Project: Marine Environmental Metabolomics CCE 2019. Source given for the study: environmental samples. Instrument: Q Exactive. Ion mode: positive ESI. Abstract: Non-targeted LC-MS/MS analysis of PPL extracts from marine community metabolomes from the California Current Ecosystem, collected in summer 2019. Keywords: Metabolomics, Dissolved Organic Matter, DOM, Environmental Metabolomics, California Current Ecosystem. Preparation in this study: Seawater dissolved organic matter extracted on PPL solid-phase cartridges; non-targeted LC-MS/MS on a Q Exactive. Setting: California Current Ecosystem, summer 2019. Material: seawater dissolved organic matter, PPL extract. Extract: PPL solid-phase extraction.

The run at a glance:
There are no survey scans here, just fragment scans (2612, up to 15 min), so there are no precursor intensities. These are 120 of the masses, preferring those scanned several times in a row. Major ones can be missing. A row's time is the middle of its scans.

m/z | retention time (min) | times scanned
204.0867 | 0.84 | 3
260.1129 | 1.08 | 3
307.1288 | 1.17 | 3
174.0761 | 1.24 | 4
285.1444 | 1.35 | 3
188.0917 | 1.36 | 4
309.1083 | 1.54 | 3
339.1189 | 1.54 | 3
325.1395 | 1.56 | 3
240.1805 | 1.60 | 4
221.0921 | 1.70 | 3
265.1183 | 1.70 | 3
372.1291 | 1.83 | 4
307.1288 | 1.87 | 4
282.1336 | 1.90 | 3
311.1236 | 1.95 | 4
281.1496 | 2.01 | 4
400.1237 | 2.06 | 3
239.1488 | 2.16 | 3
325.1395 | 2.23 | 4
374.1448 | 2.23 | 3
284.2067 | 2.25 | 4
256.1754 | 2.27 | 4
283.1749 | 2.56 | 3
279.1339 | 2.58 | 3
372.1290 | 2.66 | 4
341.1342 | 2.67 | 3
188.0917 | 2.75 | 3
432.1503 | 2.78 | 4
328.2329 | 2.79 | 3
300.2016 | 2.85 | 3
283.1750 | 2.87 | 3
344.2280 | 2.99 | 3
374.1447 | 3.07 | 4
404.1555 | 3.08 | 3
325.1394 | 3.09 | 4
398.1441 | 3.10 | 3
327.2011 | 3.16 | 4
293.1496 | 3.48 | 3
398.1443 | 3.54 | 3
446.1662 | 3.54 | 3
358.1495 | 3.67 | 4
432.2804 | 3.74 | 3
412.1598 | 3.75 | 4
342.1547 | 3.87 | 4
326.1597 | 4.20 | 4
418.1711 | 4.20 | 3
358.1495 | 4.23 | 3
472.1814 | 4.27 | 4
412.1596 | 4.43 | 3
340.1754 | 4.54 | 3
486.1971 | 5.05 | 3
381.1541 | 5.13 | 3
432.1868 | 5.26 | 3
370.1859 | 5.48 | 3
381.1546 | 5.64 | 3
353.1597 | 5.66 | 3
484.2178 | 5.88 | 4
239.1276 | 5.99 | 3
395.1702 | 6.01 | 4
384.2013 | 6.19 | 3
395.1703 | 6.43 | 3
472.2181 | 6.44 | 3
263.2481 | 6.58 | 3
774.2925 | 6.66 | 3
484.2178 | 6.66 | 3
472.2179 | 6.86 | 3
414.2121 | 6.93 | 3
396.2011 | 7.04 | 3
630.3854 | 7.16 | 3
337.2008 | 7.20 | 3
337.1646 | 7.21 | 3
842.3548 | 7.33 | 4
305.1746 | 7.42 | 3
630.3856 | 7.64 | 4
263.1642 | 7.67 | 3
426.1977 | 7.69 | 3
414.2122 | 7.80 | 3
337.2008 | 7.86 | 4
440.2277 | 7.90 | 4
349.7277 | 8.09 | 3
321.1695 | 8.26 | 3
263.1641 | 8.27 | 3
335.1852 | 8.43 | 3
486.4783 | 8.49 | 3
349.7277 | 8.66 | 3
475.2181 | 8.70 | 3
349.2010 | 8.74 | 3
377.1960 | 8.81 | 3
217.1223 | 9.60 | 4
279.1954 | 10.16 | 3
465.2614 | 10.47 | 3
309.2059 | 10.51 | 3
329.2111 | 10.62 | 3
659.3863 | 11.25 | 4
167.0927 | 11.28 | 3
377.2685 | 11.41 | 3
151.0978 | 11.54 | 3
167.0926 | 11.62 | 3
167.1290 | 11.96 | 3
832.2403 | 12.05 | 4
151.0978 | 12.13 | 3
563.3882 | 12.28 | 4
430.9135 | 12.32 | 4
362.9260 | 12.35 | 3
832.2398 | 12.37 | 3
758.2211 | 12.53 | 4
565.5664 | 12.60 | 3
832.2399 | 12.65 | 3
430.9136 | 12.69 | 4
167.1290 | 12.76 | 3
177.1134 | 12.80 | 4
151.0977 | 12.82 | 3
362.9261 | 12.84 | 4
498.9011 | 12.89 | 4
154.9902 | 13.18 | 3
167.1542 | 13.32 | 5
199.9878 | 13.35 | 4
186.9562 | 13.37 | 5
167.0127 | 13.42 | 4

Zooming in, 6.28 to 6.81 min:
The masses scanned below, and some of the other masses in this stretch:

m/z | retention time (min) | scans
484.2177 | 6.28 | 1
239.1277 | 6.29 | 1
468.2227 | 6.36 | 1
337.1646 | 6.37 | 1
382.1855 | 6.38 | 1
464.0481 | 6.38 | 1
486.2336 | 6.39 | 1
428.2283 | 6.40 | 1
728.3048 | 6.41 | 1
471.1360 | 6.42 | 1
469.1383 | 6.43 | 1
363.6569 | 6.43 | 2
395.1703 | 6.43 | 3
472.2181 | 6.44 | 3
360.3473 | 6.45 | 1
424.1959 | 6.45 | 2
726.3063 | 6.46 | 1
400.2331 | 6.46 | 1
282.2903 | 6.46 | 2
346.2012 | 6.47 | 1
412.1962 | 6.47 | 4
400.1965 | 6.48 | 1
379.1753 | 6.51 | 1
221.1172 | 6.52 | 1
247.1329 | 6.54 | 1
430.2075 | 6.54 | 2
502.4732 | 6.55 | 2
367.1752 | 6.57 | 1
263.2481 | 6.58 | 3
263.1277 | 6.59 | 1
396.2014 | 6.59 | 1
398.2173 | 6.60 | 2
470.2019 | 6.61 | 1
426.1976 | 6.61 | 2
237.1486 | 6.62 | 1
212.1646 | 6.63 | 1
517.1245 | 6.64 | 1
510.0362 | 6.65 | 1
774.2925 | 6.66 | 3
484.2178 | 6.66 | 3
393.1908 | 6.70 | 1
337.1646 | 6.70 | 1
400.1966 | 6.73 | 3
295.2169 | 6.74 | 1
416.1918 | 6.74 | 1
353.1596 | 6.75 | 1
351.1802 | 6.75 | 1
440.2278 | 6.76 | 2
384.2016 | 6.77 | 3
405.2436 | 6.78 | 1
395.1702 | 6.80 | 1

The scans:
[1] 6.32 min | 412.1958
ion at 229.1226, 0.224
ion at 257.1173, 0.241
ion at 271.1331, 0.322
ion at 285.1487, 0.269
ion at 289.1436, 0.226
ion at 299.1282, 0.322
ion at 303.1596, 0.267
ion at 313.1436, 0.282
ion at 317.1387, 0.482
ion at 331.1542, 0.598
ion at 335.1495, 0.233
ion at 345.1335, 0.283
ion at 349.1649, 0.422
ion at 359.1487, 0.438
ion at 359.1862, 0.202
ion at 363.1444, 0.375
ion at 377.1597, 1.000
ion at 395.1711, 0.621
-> C20H30NO8+; most likely C20H26O8 as [M+NH4]+. No structure assigned.
Peak assignments:
229.1226 = C15H17O2+
271.1331 = C17H19O3+
285.1487 = C18H21O3+
289.1436 = C17H21O4+
299.1282 = C18H19O4+
303.1596 = C18H23O4+
313.1436 = C19H21O4+
317.1387 = C18H21O5+
331.1542 = C19H23O5+
335.1495 = C18H23O6+ (loss of C2H7NO2)
345.1335 = C19H21O6+
349.1649 = C19H25O6+ (loss of CH5NO2)
363.1444 = C19H23O7+
377.1597 = C20H25O7+ (loss of H2O + NH3)
395.1711 = C20H27O8+ (loss of NH3)

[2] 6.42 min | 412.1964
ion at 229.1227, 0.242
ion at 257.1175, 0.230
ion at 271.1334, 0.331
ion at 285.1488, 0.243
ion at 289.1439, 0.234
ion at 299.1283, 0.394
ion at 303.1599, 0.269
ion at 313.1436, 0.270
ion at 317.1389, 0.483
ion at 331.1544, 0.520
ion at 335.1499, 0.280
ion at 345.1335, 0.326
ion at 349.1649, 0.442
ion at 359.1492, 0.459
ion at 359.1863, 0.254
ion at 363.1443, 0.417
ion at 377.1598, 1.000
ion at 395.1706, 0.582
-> C20H30NO8+; most likely C20H26O8 as [M+NH4]+. No structure assigned.
Peak assignments:
229.1227 = C15H17O2+
271.1334 = C17H19O3+
285.1488 = C18H21O3+
289.1439 = C17H21O4+
299.1283 = C18H19O4+
303.1599 = C18H23O4+
313.1436 = C19H21O4+
317.1389 = C18H21O5+
331.1544 = C19H23O5+
335.1499 = C18H23O6+ (loss of C2H7NO2)
345.1335 = C19H21O6+
349.1649 = C19H25O6+ (loss of CH5NO2)
359.1492 = C20H23O6+ (loss of 2 H2O + NH3)
363.1443 = C19H23O7+
377.1598 = C20H25O7+ (loss of H2O + NH3)
395.1706 = C20H27O8+ (loss of NH3)

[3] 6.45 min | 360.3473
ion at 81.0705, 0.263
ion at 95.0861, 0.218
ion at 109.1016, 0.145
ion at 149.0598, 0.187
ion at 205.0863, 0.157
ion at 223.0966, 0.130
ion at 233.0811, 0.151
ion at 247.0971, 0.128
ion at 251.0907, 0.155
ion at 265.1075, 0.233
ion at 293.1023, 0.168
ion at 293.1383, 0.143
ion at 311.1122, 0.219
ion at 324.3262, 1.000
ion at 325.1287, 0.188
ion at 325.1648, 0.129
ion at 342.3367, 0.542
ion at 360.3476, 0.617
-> C21H46NO3+; most likely C21H45NO3 as [M+H]+. No structure assigned.

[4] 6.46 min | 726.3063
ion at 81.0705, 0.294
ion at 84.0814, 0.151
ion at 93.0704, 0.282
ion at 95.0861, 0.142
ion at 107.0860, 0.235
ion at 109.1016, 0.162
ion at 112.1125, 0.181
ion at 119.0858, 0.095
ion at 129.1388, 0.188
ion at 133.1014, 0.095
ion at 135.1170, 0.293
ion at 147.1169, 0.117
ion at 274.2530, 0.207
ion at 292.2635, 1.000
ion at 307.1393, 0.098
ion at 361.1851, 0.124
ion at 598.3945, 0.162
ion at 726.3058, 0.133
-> Small ions: 147.1169 C11H15+, 135.1170 C10H15+, 129.1388 C7H17N2+, 119.0858 C9H11+, 112.1125 C7H14N+, 109.1016 C8H13+, 107.0860 C8H11+, 95.0861 C7H11+, 93.0704 C7H9+, 84.0814 C5H10N+, 81.0705 C6H9+. Possible markers: 84.0814 (lysine or pipecolate immonium).

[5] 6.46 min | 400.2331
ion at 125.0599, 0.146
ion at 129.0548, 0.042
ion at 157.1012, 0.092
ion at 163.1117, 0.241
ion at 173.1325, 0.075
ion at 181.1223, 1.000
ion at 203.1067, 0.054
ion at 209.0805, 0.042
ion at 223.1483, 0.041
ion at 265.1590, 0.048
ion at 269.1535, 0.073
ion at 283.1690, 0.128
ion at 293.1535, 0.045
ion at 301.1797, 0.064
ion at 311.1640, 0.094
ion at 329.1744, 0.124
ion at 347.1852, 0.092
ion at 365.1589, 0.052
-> C20H34NO7+; most likely C20H30O7 as [M+NH4]+. No structure assigned. A better scan would help confirm this.
Peak assignments:
125.0599 = C7H9O2+
129.0548 = C6H9O3+
157.1012 = C12H13+
163.1117 = C11H15O+
173.1325 = C13H17+
181.1223 = C11H17O2+
203.1067 = C13H15O2+
223.1483 = C17H19+
265.1590 = C19H21O+
269.1535 = C18H21O2+

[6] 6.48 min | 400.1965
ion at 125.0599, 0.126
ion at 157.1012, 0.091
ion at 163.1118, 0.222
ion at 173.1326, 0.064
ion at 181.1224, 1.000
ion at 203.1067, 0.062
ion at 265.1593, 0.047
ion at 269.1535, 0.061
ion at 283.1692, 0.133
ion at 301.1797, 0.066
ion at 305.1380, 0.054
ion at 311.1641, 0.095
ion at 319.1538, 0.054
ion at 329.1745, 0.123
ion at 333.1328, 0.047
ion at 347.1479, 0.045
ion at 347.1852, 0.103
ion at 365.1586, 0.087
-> C19H30NO8+; most likely C19H26O8 as [M+NH4]+. No structure assigned.
Peak assignments:
125.0599 = C7H9O2+
157.1012 = C12H13+
163.1118 = C11H15O+
173.1326 = C13H17+
181.1224 = C11H17O2+
203.1067 = C13H15O2+
269.1535 = C18H21O2+

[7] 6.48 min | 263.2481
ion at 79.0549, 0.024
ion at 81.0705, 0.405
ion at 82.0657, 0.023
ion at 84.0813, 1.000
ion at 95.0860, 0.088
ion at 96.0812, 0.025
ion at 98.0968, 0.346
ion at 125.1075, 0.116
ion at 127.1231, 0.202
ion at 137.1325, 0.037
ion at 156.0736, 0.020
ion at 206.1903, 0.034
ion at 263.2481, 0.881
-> Composition C17H31N2+; not identified further.
Peak assignments:
81.0705 = C6H9+
84.0813 = C5H10N+
95.0860 = C7H11+
98.0968 = C6H12N+
125.1075 = C7H13N2+
127.1231 = C7H15N2+
263.2481 = C17H31N2+ precursor

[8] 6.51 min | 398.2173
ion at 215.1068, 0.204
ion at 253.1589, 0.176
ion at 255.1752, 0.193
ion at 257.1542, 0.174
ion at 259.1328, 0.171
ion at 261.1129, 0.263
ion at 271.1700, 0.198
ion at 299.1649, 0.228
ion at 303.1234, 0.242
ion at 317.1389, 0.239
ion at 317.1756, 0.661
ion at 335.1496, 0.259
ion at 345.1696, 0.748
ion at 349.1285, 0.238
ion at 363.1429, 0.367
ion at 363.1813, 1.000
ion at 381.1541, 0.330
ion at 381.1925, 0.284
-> C20H32NO7+; most likely C20H28O7 as [M+NH4]+. No structure assigned.
Peak assignments:
215.1068 = C14H15O2+
253.1589 = C18H21O+
255.1752 = C18H23O+
257.1542 = C17H21O2+
271.1700 = C18H23O2+
299.1649 = C19H23O3+
303.1234 = C17H19O5+
317.1389 = C18H21O5+
317.1756 = C19H25O4+
335.1496 = C18H23O6+
363.1813 = C20H27O6+ (loss of H2O + NH3)
381.1925 = C20H29O7+ (loss of NH3)

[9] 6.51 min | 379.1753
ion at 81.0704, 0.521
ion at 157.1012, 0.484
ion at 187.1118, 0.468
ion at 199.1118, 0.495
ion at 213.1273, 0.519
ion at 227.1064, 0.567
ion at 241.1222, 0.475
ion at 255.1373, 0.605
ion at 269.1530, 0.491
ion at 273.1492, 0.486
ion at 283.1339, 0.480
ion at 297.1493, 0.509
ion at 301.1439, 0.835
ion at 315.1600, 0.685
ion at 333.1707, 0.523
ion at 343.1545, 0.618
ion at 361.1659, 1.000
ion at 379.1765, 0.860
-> C20H27O7+; most likely C20H26O7 as [M+H]+. No structure assigned.
Peak assignments:
81.0704 = C6H9+
157.1012 = C12H13+
187.1118 = C13H15O+
199.1118 = C14H15O+
213.1273 = C15H17O+
241.1222 = C16H17O2+
273.1492 = C17H21O3+
283.1339 = C18H19O3+
297.1493 = C19H21O3+
301.1439 = C18H21O4+ (loss of C2H6O3)
315.1600 = C19H23O4+ (loss of CH2O2 + H2O)
333.1707 = C19H25O5+ (loss of CH2O2)
343.1545 = C20H23O5+ (loss of 2 H2O)
361.1659 = C20H25O6+ (loss of H2O)
379.1765 = C20H27O7+ precursor

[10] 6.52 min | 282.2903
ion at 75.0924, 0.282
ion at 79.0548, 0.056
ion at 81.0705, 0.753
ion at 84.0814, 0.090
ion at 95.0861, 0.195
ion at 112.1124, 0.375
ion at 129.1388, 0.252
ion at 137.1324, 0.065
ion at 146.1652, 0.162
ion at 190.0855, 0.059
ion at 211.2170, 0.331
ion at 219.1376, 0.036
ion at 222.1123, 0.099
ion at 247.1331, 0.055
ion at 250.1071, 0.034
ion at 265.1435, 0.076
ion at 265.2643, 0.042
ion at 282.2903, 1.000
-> C17H36N3+; most likely C17H35N3 as [M+H]+. No structure assigned.
Peak assignments:
75.0924 = C3H11N2+
79.0548 = C6H7+
81.0705 = C6H9+
84.0814 = C5H10N+
95.0861 = C7H11+
112.1124 = C7H14N+
129.1388 = C7H17N2+
137.1324 = C10H17+
146.1652 = C7H20N3+
211.2170 = C13H27N2+ (loss of C4H9N)
265.2643 = C17H33N2+ (loss of NH3)
282.2903 = C17H36N3+ precursor
Chance of each structure for C17H35N3 [M+H]+:
CC(C)=CCCC(C)=CCNCCCNCCCCN (in silico): 0.08
CC(C)=CCCC(C)=CCNCCCCNCCCN (in silico): 0.06
none of these: 0.86

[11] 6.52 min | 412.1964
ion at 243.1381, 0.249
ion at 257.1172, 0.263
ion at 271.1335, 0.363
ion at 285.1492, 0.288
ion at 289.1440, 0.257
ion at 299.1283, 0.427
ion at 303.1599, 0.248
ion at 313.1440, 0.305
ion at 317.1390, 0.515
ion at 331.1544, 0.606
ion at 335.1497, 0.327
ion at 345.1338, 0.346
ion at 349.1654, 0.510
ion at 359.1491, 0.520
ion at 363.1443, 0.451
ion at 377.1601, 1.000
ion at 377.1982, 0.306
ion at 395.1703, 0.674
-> C20H30NO8+; most likely C20H26O8 as [M+NH4]+. No structure assigned.
Peak assignments:
243.1381 = C16H19O2+
271.1335 = C17H19O3+
285.1492 = C18H21O3+
289.1440 = C17H21O4+
299.1283 = C18H19O4+
303.1599 = C18H23O4+
313.1440 = C19H21O4+
317.1390 = C18H21O5+
331.1544 = C19H23O5+
335.1497 = C18H23O6+ (loss of C2H7NO2)
345.1338 = C19H21O6+
349.1654 = C19H25O6+ (loss of CH5NO2)
359.1491 = C20H23O6+ (loss of 2 H2O + NH3)
363.1443 = C19H23O7+
377.1601 = C20H25O7+ (loss of H2O + NH3)
395.1703 = C20H27O8+ (loss of NH3)

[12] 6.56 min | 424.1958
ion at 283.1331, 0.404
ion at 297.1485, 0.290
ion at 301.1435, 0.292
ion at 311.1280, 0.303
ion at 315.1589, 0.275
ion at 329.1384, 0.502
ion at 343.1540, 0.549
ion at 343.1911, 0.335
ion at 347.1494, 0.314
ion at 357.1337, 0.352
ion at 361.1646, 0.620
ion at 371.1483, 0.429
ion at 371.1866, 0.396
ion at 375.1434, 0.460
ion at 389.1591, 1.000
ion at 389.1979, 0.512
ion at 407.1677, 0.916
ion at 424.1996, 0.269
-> C21H30NO8+; most likely C21H26O8 as [M+NH4]+. No structure assigned.

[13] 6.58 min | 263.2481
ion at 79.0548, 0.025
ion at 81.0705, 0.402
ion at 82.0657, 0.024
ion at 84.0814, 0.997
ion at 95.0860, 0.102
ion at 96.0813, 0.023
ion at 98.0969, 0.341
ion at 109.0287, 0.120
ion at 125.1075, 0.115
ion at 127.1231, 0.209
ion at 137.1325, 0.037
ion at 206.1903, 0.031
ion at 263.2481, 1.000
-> Composition C17H31N2+; not identified further.
Peak assignments:
81.0705 = C6H9+
84.0814 = C5H10N+
95.0860 = C7H11+
98.0969 = C6H12N+
125.1075 = C7H13N2+
127.1231 = C7H15N2+
263.2481 = C17H31N2+ precursor

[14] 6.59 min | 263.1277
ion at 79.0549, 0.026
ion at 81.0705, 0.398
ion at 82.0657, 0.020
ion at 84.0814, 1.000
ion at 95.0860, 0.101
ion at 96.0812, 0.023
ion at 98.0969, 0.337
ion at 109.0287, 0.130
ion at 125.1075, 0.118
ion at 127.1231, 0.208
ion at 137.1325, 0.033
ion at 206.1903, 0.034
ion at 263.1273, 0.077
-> Small ions: 127.1231 C7H15N2+, 125.1075 C7H13N2+, 109.0287 C6H5O2+, 98.0969 C6H12N+, 95.0860 C7H11+, 84.0814 C5H10N+, 81.0705 C6H9+. Possible markers: 84.0814 (lysine or pipecolate immonium).

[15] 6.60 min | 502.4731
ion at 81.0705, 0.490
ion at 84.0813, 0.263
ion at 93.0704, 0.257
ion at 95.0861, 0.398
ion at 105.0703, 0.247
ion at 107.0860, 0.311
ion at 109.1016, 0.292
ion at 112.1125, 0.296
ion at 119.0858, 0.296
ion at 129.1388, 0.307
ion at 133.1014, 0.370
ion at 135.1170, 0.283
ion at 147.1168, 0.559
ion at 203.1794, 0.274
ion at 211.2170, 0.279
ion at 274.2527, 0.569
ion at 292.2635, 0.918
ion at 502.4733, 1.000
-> Best ion formula, uncertain: C32H60N3O+.
Peak assignments:
81.0705 = C6H9+
84.0813 = C5H10N+
93.0704 = C7H9+
95.0861 = C7H11+
105.0703 = C8H9+
107.0860 = C8H11+
109.1016 = C8H13+
112.1125 = C7H14N+
119.0858 = C9H11+
129.1388 = C7H17N2+
135.1170 = C10H15+
147.1168 = C11H15+
203.1794 = C15H23+
211.2170 = C13H27N2+
292.2635 = C19H34NO+
502.4733 = C32H60N3O+ precursor

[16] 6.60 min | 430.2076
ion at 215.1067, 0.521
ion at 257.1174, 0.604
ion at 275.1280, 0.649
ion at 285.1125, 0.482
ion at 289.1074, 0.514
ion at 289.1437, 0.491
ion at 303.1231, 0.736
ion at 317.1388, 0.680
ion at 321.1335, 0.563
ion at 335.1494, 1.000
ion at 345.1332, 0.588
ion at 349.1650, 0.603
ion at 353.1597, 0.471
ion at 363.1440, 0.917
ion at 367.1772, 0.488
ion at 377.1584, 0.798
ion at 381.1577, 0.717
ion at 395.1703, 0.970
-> C20H32NO9+; most likely C20H28O9 as [M+NH4]+. No structure assigned.
Peak assignments:
215.1067 = C14H15O2+
285.1125 = C17H17O4+
289.1437 = C17H21O4+
303.1231 = C17H19O5+
317.1388 = C18H21O5+
321.1335 = C17H21O6+
335.1494 = C18H23O6+
349.1650 = C19H25O6+
353.1597 = C18H25O7+ (loss of C2H7NO2)
363.1440 = C19H23O7+
367.1772 = C19H27O7+ (loss of CH5NO2)
395.1703 = C20H27O8+ (loss of H2O + NH3)

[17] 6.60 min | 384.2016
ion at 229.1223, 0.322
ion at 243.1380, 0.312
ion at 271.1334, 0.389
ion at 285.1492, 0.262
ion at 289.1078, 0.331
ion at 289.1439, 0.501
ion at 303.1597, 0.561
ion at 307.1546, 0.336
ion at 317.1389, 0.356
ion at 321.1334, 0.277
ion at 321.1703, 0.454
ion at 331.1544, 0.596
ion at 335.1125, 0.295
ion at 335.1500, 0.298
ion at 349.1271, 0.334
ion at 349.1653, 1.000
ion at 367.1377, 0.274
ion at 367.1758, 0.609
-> C19H30NO7+; most likely C19H26O7 as [M+NH4]+. No structure assigned.
Peak assignments:
243.1380 = C16H19O2+
271.1334 = C17H19O3+
285.1492 = C18H21O3+
289.1078 = C16H17O5+
289.1439 = C17H21O4+
303.1597 = C18H23O4+
307.1546 = C17H23O5+ (loss of C2H7NO2)
317.1389 = C18H21O5+
321.1334 = C17H21O6+
321.1703 = C18H25O5+ (loss of CH5NO2)
331.1544 = C19H23O5+ (loss of 2 H2O + NH3)
335.1500 = C18H23O6+
349.1653 = C19H25O6+ (loss of H2O + NH3)
367.1758 = C19H27O7+ (loss of NH3)

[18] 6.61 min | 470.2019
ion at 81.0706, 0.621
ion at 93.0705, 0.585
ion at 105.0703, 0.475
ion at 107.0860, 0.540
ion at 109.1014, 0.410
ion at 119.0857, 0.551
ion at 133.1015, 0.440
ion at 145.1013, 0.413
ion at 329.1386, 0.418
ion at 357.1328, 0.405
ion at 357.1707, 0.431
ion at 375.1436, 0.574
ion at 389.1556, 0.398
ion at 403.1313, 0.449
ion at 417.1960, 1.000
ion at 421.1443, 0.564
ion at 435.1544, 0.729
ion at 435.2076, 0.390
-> C22H32NO10+; most likely C22H28O10 as [M+NH4]+. No structure assigned. A better scan would help confirm this.
Peak assignments:
81.0706 = C6H9+
93.0705 = C7H9+
105.0703 = C8H9+
107.0860 = C8H11+
109.1014 = C8H13+
119.0857 = C9H11+
329.1386 = C19H21O5+
357.1707 = C21H25O5+

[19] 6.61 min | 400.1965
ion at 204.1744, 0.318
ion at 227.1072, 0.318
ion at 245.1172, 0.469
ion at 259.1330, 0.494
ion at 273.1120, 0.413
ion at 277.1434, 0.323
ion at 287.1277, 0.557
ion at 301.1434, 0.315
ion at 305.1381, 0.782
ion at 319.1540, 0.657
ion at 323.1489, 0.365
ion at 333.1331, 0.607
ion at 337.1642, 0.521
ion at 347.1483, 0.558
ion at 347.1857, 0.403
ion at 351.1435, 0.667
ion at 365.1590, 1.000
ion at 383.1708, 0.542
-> Composition C19H30NO8+; not identified further.

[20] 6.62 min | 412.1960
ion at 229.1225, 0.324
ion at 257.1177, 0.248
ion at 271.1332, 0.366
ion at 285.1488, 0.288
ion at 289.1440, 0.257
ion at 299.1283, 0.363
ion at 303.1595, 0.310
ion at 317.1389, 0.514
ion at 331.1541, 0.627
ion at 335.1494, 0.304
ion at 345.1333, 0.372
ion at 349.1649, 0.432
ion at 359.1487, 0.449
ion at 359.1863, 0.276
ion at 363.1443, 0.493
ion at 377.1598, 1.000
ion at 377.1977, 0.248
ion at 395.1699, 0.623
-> C20H30NO8+; most likely C20H26O8 as [M+NH4]+. No structure assigned.
Peak assignments:
229.1225 = C15H17O2+
271.1332 = C17H19O3+
285.1488 = C18H21O3+
289.1440 = C17H21O4+
299.1283 = C18H19O4+
303.1595 = C18H23O4+
317.1389 = C18H21O5+
331.1541 = C19H23O5+
335.1494 = C18H23O6+ (loss of C2H7NO2)
345.1333 = C19H21O6+
349.1649 = C19H25O6+ (loss of CH5NO2)
363.1443 = C19H23O7+
377.1598 = C20H25O7+ (loss of H2O + NH3)

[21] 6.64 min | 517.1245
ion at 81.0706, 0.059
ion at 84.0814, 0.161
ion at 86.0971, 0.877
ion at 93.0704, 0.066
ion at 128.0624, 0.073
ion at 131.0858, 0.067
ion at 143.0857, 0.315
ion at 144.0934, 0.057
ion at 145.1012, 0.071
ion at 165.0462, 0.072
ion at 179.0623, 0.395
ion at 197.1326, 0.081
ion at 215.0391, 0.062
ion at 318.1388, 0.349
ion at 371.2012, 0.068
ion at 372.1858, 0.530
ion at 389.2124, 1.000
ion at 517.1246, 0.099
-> Small ions: 143.0857 C11H11+, 131.0858 C10H11+, 93.0704 C7H9+, 86.0971 C5H12N+, 84.0814 C5H10N+, 81.0706 C6H9+. Possible markers: 86.0971 (leucine or isoleucine immonium), 84.0814 (lysine or pipecolate immonium).

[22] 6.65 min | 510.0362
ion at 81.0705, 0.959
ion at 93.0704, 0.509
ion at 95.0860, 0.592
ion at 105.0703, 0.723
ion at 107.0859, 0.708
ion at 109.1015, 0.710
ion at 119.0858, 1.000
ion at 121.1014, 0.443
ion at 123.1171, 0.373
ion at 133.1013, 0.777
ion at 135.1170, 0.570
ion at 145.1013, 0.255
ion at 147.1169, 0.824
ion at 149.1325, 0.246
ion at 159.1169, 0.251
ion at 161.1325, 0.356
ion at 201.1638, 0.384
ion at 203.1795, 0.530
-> Small ions: 161.1325 C12H17+, 159.1169 C12H15+, 149.1325 C11H17+, 147.1169 C11H15+, 135.1170 C10H15+, 123.1171 C9H15+, 121.1014 C9H13+, 119.0858 C9H11+, 109.1015 C8H13+, 107.0859 C8H11+, 105.0703 C8H9+, 95.0860 C7H11+, 93.0704 C7H9+, 81.0705 C6H9+.

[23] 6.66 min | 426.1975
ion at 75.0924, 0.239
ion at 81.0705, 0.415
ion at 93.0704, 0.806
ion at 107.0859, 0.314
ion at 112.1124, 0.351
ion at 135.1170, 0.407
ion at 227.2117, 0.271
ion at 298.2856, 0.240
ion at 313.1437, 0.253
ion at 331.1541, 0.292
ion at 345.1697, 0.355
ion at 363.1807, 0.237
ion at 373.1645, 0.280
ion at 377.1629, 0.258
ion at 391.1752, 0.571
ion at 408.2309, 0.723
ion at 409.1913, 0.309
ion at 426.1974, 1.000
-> Small ions: 135.1170 C10H15+, 112.1124 C7H14N+, 107.0859 C8H11+, 93.0704 C7H9+, 81.0705 C6H9+, 75.0924 C3H11N2+.

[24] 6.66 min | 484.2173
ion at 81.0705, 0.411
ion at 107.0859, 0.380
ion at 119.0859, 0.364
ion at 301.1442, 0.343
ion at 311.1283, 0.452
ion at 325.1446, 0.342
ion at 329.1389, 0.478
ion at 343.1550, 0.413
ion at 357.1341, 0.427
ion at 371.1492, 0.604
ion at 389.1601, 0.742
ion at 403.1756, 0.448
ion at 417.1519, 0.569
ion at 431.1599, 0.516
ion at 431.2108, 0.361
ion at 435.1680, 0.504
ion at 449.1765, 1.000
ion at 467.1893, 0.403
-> C23H34NO10+; most likely C23H30O10 as [M+NH4]+. No structure assigned.
Peak assignments:
81.0705 = C6H9+
107.0859 = C8H11+
119.0859 = C9H11+
301.1442 = C18H21O4+
325.1446 = C20H21O4+
343.1550 = C20H23O5+
357.1341 = C20H21O6+
371.1492 = C21H23O6+
389.1601 = C21H25O7+
403.1756 = C22H27O7+

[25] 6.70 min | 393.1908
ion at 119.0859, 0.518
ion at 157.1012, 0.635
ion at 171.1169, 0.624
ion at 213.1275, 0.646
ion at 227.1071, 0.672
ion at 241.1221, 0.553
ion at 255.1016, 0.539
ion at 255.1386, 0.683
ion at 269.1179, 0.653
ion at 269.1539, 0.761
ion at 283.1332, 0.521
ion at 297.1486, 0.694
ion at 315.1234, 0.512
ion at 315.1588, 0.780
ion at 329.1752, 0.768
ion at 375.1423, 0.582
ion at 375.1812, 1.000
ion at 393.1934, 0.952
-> C21H29O7+; most likely C21H28O7 as [M+H]+. No structure assigned.
Peak assignments:
119.0859 = C9H11+
157.1012 = C12H13+
171.1169 = C13H15+
213.1275 = C15H17O+
227.1071 = C15H15O2+
255.1386 = C17H19O2+
269.1539 = C18H21O2+
283.1332 = C18H19O3+
297.1486 = C19H21O3+
315.1234 = C18H19O5+
329.1752 = C20H25O4+ (loss of CH2O2 + H2O)
375.1812 = C21H27O6+ (loss of H2O)
393.1934 = C21H29O7+ precursor

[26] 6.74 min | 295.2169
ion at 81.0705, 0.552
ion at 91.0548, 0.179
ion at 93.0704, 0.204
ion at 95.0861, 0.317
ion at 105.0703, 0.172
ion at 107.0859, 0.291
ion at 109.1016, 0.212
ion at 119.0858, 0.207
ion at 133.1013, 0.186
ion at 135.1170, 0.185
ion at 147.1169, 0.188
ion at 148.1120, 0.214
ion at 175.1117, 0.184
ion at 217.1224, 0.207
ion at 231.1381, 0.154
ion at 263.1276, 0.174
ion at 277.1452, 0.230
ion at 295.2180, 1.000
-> Tentatively 2,5-dibenzyl-1,4-dimethylpiperazine, CN1CC(Cc2ccccc2)N(C)CC1Cc1ccccc1 (C20H26N2, [M+H]+). A better scan would help confirm this.
Peak assignments:
81.0705 = C6H9+
91.0548 = C7H7+
93.0704 = C7H9+
95.0861 = C7H11+
105.0703 = C8H9+
107.0859 = C8H11+
109.1016 = C8H13+
119.0858 = C9H11+
135.1170 = C10H15+
147.1169 = C11H15+
148.1120 = C10H14N+
295.2180 = C20H27N2+ precursor
Chance of each structure for C20H26N2 [M+H]+:
2,5-dibenzyl-1,4-dimethylpiperazine, CN1CC(Cc2ccccc2)N(C)CC1Cc1ccccc1: 0.70
none of these: 0.30

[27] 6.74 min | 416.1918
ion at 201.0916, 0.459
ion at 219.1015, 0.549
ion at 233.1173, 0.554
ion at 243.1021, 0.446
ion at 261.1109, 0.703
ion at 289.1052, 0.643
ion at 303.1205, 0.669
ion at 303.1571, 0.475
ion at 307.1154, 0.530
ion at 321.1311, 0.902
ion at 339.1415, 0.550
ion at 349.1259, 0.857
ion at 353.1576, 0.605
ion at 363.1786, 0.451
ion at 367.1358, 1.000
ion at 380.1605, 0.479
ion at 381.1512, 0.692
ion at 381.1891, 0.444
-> Best ion formula, uncertain: C19H30NO9+. This ion alone may not settle the call.

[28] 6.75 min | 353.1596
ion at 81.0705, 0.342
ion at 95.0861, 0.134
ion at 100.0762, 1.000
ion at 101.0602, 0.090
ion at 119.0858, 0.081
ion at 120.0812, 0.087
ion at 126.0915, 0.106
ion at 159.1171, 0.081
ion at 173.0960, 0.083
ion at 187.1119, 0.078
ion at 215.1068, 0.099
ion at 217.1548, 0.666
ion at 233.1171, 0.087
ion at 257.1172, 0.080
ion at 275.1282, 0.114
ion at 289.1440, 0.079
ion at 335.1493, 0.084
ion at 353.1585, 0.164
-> C18H25O7+; most likely C18H24O7 as [M+H]+. No structure assigned. Much of the strong signal is not assigned to this ion.

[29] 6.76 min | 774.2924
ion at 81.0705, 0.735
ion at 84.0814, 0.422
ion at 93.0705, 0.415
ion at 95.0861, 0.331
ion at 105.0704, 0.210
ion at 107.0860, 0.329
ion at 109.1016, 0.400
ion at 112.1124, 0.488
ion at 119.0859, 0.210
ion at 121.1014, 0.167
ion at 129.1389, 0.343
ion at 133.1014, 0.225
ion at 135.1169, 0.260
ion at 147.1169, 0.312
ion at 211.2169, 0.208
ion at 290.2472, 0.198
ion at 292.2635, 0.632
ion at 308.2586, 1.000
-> Small ions: 147.1169 C11H15+, 135.1169 C10H15+, 129.1389 C7H17N2+, 121.1014 C9H13+, 119.0859 C9H11+, 112.1124 C7H14N+, 109.1016 C8H13+, 107.0860 C8H11+, 105.0704 C8H9+, 95.0861 C7H11+, 93.0705 C7H9+, 84.0814 C5H10N+, 81.0705 C6H9+. Possible markers: 84.0814 (lysine or pipecolate immonium).

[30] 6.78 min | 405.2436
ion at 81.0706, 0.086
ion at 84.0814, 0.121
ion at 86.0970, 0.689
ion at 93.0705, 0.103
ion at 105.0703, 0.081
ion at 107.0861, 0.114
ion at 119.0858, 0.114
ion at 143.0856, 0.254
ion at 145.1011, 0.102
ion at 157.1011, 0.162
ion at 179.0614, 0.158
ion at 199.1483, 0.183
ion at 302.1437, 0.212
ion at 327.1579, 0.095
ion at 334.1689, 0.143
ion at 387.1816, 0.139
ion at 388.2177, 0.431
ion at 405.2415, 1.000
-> Precursor loses NH3 to 388.2177. Small ions: 143.0856 C11H11+, 119.0858 C9H11+, 107.0861 C8H11+, 105.0703 C8H9+, 93.0705 C7H9+, 86.0970 C5H12N+, 84.0814 C5H10N+, 81.0706 C6H9+. Possible markers: 86.0970 (leucine or isoleucine immonium), 84.0814 (lysine or pipecolate immonium).

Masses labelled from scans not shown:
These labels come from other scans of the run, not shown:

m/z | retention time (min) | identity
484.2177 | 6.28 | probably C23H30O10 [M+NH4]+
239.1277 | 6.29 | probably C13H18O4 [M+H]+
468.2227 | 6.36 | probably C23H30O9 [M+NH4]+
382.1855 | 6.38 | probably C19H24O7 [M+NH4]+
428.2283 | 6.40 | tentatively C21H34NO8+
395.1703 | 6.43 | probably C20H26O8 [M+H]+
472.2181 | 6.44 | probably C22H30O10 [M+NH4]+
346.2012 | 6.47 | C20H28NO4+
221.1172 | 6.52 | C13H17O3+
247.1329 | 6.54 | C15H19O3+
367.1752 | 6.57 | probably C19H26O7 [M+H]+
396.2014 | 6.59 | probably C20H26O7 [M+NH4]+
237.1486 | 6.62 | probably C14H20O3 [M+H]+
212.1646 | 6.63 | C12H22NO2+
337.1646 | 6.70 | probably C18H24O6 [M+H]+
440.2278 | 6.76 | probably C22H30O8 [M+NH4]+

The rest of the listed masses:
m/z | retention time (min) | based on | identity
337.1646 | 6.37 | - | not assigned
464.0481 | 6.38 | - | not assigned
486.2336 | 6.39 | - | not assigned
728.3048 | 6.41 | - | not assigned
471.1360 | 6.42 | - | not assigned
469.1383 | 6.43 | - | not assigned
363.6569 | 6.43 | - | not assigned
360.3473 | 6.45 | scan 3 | probably C21H45NO3 [M+H]+
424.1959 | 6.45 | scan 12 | probably C21H26O8 [M+NH4]+
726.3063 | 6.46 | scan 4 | not assigned
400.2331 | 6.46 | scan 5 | probably C20H30O7 [M+NH4]+
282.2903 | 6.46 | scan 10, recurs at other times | probably C17H35N3 [M+H]+ (perhaps background, or a peak's tail)
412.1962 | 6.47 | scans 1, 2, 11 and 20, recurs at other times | probably C20H26O8 [M+NH4]+ (perhaps background, or a peak's tail)
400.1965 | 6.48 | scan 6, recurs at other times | probably C19H26O8 [M+NH4]+ (perhaps background, or a peak's tail)
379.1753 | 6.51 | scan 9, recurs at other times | probably C20H26O7 [M+H]+ (perhaps background, or a peak's tail)
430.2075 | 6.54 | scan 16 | probably C20H28O9 [M+NH4]+
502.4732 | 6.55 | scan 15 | tentatively C32H60N3O+
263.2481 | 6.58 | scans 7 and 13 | C17H31N2+
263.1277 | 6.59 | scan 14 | not assigned
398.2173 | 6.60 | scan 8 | probably C20H28O7 [M+NH4]+
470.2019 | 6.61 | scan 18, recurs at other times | probably C22H28O10 [M+NH4]+ (perhaps background, or a peak's tail)
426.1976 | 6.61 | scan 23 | not assigned
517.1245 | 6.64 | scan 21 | not assigned
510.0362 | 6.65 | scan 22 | not assigned
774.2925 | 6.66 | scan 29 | not assigned
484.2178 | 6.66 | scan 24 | probably C23H30O10 [M+NH4]+
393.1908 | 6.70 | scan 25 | probably C21H28O7 [M+H]+
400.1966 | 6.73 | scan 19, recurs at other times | probably C19H30NO8+ (perhaps background, or a peak's tail)
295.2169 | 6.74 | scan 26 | tentatively 2,5-dibenzyl-1,4-dimethylpiperazine, C20H26N2 [M+H]+
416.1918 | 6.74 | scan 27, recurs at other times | tentatively C19H30NO9+ (perhaps background, or a peak's tail)
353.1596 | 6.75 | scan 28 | probably C18H24O7 [M+H]+ (the spectrum may be mixed)
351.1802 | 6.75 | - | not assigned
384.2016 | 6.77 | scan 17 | probably C19H26O7 [M+NH4]+
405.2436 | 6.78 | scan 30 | not assigned
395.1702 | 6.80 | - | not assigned